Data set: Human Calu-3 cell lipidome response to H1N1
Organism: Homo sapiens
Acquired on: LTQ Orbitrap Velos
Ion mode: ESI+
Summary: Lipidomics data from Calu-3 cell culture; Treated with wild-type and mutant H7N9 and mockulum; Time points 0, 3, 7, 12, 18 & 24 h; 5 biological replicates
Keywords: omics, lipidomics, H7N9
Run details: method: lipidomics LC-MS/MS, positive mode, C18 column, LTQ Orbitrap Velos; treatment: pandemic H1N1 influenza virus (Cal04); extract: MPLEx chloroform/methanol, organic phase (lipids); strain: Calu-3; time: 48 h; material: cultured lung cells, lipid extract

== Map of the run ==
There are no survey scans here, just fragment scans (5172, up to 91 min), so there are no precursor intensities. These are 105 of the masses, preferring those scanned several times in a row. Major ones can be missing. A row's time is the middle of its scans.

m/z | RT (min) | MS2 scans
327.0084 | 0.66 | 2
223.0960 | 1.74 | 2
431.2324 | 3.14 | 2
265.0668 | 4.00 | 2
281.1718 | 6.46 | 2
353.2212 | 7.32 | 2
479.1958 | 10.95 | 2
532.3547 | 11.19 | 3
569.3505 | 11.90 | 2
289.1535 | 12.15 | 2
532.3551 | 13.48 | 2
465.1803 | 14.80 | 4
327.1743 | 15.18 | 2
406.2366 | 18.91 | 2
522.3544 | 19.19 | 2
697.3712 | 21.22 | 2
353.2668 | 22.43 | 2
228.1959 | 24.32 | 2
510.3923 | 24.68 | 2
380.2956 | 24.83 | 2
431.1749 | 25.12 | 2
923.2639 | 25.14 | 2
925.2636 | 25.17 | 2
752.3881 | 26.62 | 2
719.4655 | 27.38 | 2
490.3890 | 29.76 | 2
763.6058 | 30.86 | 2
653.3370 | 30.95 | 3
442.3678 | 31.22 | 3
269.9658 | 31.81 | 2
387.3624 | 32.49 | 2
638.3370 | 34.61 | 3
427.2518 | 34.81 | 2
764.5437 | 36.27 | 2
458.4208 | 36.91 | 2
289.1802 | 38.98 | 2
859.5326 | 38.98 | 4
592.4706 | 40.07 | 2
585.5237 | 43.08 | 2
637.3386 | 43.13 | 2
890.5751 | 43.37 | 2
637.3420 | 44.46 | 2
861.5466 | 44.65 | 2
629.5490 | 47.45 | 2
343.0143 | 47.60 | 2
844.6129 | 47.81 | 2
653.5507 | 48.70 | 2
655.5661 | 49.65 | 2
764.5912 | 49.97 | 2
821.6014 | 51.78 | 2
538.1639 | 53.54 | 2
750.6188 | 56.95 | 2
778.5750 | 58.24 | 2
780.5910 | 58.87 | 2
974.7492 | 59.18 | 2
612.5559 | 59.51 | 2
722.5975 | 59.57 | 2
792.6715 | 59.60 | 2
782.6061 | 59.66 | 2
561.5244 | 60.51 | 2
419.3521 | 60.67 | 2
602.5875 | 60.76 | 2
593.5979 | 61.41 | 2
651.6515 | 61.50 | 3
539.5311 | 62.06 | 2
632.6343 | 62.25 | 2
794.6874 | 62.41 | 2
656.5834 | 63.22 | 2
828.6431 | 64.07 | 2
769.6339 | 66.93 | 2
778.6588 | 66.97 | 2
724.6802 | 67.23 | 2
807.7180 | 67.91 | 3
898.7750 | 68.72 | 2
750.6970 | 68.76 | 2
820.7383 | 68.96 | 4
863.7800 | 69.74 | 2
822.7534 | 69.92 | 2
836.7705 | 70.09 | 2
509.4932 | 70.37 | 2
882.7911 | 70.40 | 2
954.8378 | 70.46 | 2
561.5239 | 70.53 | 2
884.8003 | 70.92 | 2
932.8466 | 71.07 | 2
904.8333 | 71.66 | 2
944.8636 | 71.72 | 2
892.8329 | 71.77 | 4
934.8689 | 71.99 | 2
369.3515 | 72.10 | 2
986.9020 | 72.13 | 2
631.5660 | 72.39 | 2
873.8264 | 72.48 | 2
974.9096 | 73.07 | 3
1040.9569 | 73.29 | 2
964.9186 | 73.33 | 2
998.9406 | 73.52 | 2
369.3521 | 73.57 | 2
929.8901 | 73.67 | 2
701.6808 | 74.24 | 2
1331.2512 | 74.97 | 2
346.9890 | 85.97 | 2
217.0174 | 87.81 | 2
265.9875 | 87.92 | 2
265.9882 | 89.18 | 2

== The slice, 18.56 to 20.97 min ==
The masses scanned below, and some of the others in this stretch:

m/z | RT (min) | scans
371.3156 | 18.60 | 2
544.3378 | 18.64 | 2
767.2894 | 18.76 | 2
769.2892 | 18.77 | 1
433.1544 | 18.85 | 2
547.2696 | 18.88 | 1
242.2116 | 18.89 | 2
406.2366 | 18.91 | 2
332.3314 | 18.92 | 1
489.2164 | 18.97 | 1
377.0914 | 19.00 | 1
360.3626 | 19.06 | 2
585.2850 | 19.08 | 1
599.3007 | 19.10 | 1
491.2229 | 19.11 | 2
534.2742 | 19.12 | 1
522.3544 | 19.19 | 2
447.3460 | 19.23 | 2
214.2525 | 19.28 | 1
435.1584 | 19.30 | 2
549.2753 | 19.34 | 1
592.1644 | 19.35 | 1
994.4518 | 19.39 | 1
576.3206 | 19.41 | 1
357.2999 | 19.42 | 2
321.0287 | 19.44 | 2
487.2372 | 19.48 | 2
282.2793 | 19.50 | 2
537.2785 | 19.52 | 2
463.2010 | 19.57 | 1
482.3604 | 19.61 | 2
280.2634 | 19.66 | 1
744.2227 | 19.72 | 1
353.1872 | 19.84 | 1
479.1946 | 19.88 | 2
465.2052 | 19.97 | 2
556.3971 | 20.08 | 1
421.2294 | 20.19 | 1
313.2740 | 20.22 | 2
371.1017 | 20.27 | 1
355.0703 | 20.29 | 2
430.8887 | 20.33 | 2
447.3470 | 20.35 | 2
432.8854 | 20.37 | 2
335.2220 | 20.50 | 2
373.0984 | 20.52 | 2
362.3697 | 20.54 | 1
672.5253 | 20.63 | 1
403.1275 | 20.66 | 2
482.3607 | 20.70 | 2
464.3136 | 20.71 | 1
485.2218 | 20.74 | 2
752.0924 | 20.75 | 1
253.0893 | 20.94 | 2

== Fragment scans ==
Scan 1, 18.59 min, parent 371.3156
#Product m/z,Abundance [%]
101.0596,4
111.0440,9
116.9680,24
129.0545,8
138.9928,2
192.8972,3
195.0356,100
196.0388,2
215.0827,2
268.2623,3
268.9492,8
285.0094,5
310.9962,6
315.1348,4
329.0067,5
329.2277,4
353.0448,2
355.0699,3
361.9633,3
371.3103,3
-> The ion is C22H43O4+. Some main peaks are unassigned, so the spectrum may be mixed.

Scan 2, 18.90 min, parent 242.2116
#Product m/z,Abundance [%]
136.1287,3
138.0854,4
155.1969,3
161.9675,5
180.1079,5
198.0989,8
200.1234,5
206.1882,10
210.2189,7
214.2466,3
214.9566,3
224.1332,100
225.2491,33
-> Best ion formula, uncertain: C14H28NO2+.

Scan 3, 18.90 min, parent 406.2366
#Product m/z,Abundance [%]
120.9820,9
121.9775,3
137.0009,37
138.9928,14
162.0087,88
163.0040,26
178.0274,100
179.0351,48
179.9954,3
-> Ranked ion formulas (unconfirmed): C18H36N3O5S+, score 0.18.

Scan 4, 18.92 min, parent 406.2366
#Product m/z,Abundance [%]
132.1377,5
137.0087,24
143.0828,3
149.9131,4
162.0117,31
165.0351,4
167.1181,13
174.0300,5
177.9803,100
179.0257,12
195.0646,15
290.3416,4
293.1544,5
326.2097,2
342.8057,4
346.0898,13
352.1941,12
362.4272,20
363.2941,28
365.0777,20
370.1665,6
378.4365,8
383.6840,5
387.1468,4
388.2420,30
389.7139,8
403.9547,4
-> By mass alone: 167.1181 C9H15N2O+, 132.1377 C7H18NO+.

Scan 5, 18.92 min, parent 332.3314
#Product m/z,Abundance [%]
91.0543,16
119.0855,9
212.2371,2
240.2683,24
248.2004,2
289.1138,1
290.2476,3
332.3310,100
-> Tentatively Benzyl-dimethyl-tetradecylammonium, CCCCCCCCCCCCCC[N+](C)(C)Cc1ccccc1 or a related isomer (C23H42N, [M]+). Estimated probability 0.54.
Peaks:
  91.0543: C7H7+
  119.0855: C9H11+
  212.2371: C14H30N+ (C9H12 lost)
  240.2683: C16H34N+ (C7H8 lost)
  332.3310: C23H42N+ precursor

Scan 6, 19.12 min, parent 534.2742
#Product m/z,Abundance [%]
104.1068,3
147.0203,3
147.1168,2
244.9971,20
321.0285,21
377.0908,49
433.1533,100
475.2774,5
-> Ranked ion formulas (unconfirmed): C25H44NO9S+, score 0.15.

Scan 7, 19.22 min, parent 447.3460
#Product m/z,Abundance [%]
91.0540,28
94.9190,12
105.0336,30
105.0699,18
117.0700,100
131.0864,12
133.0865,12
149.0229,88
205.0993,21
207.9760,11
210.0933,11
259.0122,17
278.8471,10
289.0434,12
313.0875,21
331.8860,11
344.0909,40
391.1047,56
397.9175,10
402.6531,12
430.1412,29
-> Best ion formula, uncertain: C28H47O4+. Estimated probability 0.70.
Peaks:
  91.0540: C7H7+
  105.0336: C7H5O+
  105.0699: C8H9+
  117.0700: C9H9+
  131.0864: C10H11+
  149.0229: C8H5O3+

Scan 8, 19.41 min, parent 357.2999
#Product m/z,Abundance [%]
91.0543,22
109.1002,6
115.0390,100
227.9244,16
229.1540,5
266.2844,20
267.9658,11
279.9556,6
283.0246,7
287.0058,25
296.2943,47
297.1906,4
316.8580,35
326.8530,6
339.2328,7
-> Likely formula C21H40O4 ([M+H]+, ion C21H41O4+).

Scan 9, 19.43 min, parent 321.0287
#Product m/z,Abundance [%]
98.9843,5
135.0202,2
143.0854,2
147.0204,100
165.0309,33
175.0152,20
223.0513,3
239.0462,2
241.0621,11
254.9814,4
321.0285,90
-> Likely metal adduct ion. Estimated probability 0.52.

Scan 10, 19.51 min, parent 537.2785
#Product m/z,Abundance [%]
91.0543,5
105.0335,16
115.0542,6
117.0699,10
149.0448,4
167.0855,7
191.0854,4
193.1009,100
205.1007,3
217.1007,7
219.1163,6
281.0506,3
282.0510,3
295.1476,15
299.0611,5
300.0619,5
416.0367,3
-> By mass alone: 117.0699 C9H9+, 115.0542 C9H7+, 91.0543 C7H7+.

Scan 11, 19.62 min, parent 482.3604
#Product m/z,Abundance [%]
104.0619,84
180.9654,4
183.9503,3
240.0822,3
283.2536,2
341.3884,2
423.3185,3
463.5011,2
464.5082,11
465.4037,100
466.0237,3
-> The ion is C24H53NO6P+. This scan alone may not settle the call.

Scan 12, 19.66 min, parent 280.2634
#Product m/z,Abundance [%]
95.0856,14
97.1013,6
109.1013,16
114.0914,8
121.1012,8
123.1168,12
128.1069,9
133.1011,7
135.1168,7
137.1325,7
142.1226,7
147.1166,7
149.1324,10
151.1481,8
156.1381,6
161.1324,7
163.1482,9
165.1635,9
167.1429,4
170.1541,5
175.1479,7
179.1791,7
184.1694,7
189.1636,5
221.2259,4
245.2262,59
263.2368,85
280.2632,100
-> Probably FA 18:2 amide, C18H33NO, as [M+H]+. Estimated probability 0.73.
Peaks:
  95.0856: C7H11+ (C11H23NO lost)
  97.1013: C7H13+ (C11H21NO lost)
  109.1013: C8H13+ (C10H21NO lost)
  114.0914: C6H12NO+ (C12H22 lost)
  121.1012: C9H13+ (C9H21NO lost)
  123.1168: C9H15+ (C9H19NO lost)
  128.1069: C7H14NO+ (C11H20 lost)
  133.1011: C10H13+
  135.1168: C10H15+ (C8H19NO lost)
  137.1325: C10H17+ (C8H17NO lost)
  142.1226: C8H16NO+ (C10H18 lost)
  147.1166: C11H15+
  149.1324: C11H17+ (C7H17NO lost)
  151.1481: C11H19+ (C7H15NO lost)
  156.1381: C9H18NO+ (C9H16 lost)
  163.1482: C12H19+ (C6H15NO lost)
  165.1635: C12H21+ (C6H13NO lost)
  167.1429: C11H19O+ (C7H15N lost)
  170.1541: C10H20NO+ (C8H14 lost)
  179.1791: C13H23+ (C5H11NO lost)
  184.1694: C11H22NO+ (C7H12 lost)
  221.2259: C16H29+ (C2H5NO lost)
  245.2262: C18H29+ (H2O + NH3 lost)
  263.2368: C18H31O+ (NH3 lost)
  280.2632: C18H34NO+ precursor

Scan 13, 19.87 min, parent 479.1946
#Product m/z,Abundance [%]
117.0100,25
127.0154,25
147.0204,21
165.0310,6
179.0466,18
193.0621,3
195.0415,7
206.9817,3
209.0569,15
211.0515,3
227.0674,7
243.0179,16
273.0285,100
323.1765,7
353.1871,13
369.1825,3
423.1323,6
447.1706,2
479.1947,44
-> Likely formula C21H36O8P2 ([M+H]+, ion C21H37O8P2+). Estimated probability 0.81.
Possible structures for C21H36O8P2 [M+H]+ (probability):
  COP(=O)(OC)OCC1(CO)COP(Oc2ccc(C(C)(C)C)cc2C(C)(C)C)OC1 (in silico), p=0.13
  something else, p=0.87
Peaks:
  127.0154: C2H8O4P+
  147.0204: C5H8O3P+
  165.0310: C5H10O4P+
  179.0466: C6H12O4P+
  195.0415: C6H12O5P+
  209.0569: C7H14O5P+
  243.0179: C6H13O6P2+
  273.0285: C7H15O7P2+
  323.1765: C18H28O3P+ (C3H9O5P lost)
  353.1871: C19H30O4P+ (C2H7O4P lost)
  423.1323: C17H29O8P2+ (C4H8 lost)
  479.1947: C21H37O8P2+ precursor

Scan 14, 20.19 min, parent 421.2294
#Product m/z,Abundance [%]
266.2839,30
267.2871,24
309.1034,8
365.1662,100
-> Precursor loses C4H8 to 365.1662. Ranked ion formulas (unconfirmed): C28H34ClO+, score 0.11.

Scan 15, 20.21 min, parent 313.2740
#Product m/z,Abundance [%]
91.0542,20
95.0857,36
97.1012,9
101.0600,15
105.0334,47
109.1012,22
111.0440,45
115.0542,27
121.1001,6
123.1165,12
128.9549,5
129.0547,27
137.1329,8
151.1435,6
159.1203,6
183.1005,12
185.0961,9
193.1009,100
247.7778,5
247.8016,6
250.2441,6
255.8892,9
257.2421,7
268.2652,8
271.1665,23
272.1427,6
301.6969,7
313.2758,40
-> Best ion formula, uncertain: C19H37O3+. This spectrum alone may not be enough to confirm it.

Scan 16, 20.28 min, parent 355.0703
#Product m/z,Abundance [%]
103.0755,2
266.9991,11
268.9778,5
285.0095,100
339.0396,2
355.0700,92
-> Likely siloxane background ion. Estimated probability 0.95.

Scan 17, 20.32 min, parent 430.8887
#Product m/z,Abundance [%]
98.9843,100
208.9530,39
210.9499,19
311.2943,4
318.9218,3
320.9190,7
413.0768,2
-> Likely inorganic or metal-containing ion. Estimated probability 0.80.

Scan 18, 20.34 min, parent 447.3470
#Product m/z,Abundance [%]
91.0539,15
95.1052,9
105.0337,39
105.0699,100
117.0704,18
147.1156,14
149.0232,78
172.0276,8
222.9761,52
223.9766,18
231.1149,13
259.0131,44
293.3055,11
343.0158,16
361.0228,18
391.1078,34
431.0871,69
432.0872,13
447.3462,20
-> Likely formula C28H46O4 ([M+H]+, ion C28H47O4+).

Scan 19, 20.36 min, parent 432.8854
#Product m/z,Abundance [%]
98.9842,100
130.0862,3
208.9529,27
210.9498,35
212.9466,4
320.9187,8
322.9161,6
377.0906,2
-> Likely inorganic or metal-containing ion. Estimated probability 0.80.

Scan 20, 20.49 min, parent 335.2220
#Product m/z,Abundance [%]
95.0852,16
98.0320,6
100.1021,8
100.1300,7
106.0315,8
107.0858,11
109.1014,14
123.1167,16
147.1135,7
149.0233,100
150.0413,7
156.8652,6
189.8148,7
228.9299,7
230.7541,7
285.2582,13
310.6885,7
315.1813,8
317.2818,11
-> The ion is C20H31O4+. This scan alone may not settle the call. Estimated probability 0.94.
Peaks:
  95.0852: C7H11+
  107.0858: C8H11+
  109.1014: C8H13+
  123.1167: C9H15+
  149.0233: C8H5O3+ (C12H26O lost)

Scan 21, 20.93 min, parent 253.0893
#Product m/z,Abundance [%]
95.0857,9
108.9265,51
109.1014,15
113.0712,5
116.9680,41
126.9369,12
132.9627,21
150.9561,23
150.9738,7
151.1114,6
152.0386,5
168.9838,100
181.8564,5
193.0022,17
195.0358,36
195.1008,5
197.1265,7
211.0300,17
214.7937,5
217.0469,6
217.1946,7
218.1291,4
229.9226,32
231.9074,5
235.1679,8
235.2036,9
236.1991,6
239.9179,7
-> By mass alone: 113.0712 C5H9N2O+, 109.1014 C8H13+, 95.0857 C7H11+.

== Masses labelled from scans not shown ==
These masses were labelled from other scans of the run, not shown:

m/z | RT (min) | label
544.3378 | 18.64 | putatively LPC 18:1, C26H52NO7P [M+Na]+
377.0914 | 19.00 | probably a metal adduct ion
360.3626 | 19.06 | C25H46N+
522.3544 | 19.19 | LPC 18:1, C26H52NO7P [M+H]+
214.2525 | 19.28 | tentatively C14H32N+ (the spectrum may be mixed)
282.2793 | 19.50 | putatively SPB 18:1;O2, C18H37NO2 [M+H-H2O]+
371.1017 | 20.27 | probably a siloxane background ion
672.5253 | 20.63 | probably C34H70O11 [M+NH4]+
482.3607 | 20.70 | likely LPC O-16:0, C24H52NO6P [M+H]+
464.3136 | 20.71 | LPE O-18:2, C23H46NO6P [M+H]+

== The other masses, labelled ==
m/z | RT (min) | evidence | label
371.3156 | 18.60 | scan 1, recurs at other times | probably C22H43O4+ (the spectrum may be mixed) (perhaps background, or a peak's tail)
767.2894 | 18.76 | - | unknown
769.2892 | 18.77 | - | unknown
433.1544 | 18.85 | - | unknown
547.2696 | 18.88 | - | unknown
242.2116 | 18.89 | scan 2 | tentatively C14H28NO2+
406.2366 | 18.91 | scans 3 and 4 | unknown
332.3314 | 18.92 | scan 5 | tentatively Benzyl-dimethyl-tetradecylammonium or an isomer, C23H42N [M]+, usually a lab contaminant
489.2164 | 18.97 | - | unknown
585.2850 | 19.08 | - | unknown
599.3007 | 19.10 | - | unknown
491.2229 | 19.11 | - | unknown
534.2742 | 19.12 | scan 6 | unknown
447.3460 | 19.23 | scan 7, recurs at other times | tentatively C28H47O4+ (perhaps background, or a peak's tail)
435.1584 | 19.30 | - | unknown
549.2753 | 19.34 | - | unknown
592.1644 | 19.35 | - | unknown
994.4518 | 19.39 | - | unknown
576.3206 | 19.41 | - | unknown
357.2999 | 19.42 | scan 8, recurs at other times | probably C21H40O4 [M+H]+ (perhaps background, or a peak's tail)
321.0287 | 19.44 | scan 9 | probably a metal adduct ion
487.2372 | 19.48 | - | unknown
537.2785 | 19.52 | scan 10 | unknown
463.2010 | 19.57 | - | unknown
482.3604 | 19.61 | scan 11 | probably C24H53NO6P+
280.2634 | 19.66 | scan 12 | likely FA 18:2 amide, C18H33NO [M+H]+
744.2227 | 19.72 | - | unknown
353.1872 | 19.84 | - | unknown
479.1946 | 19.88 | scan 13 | probably C21H36O8P2 [M+H]+
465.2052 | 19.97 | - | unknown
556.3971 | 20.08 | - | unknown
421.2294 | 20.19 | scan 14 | unknown
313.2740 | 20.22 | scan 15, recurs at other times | tentatively C19H37O3+ (perhaps background, or a peak's tail)
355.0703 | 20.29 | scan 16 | probably a siloxane background ion
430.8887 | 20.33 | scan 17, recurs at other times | probably an inorganic or metal-containing ion (perhaps background, or a peak's tail)
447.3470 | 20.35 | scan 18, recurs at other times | probably C28H46O4 [M+H]+ (perhaps background, or a peak's tail)
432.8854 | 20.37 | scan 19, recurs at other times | probably an inorganic or metal-containing ion (perhaps background, or a peak's tail)
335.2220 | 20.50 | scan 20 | probably C20H31O4+
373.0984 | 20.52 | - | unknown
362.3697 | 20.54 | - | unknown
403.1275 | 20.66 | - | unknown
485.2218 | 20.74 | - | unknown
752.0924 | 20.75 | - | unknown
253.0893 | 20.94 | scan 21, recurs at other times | unknown (perhaps background, or a peak's tail)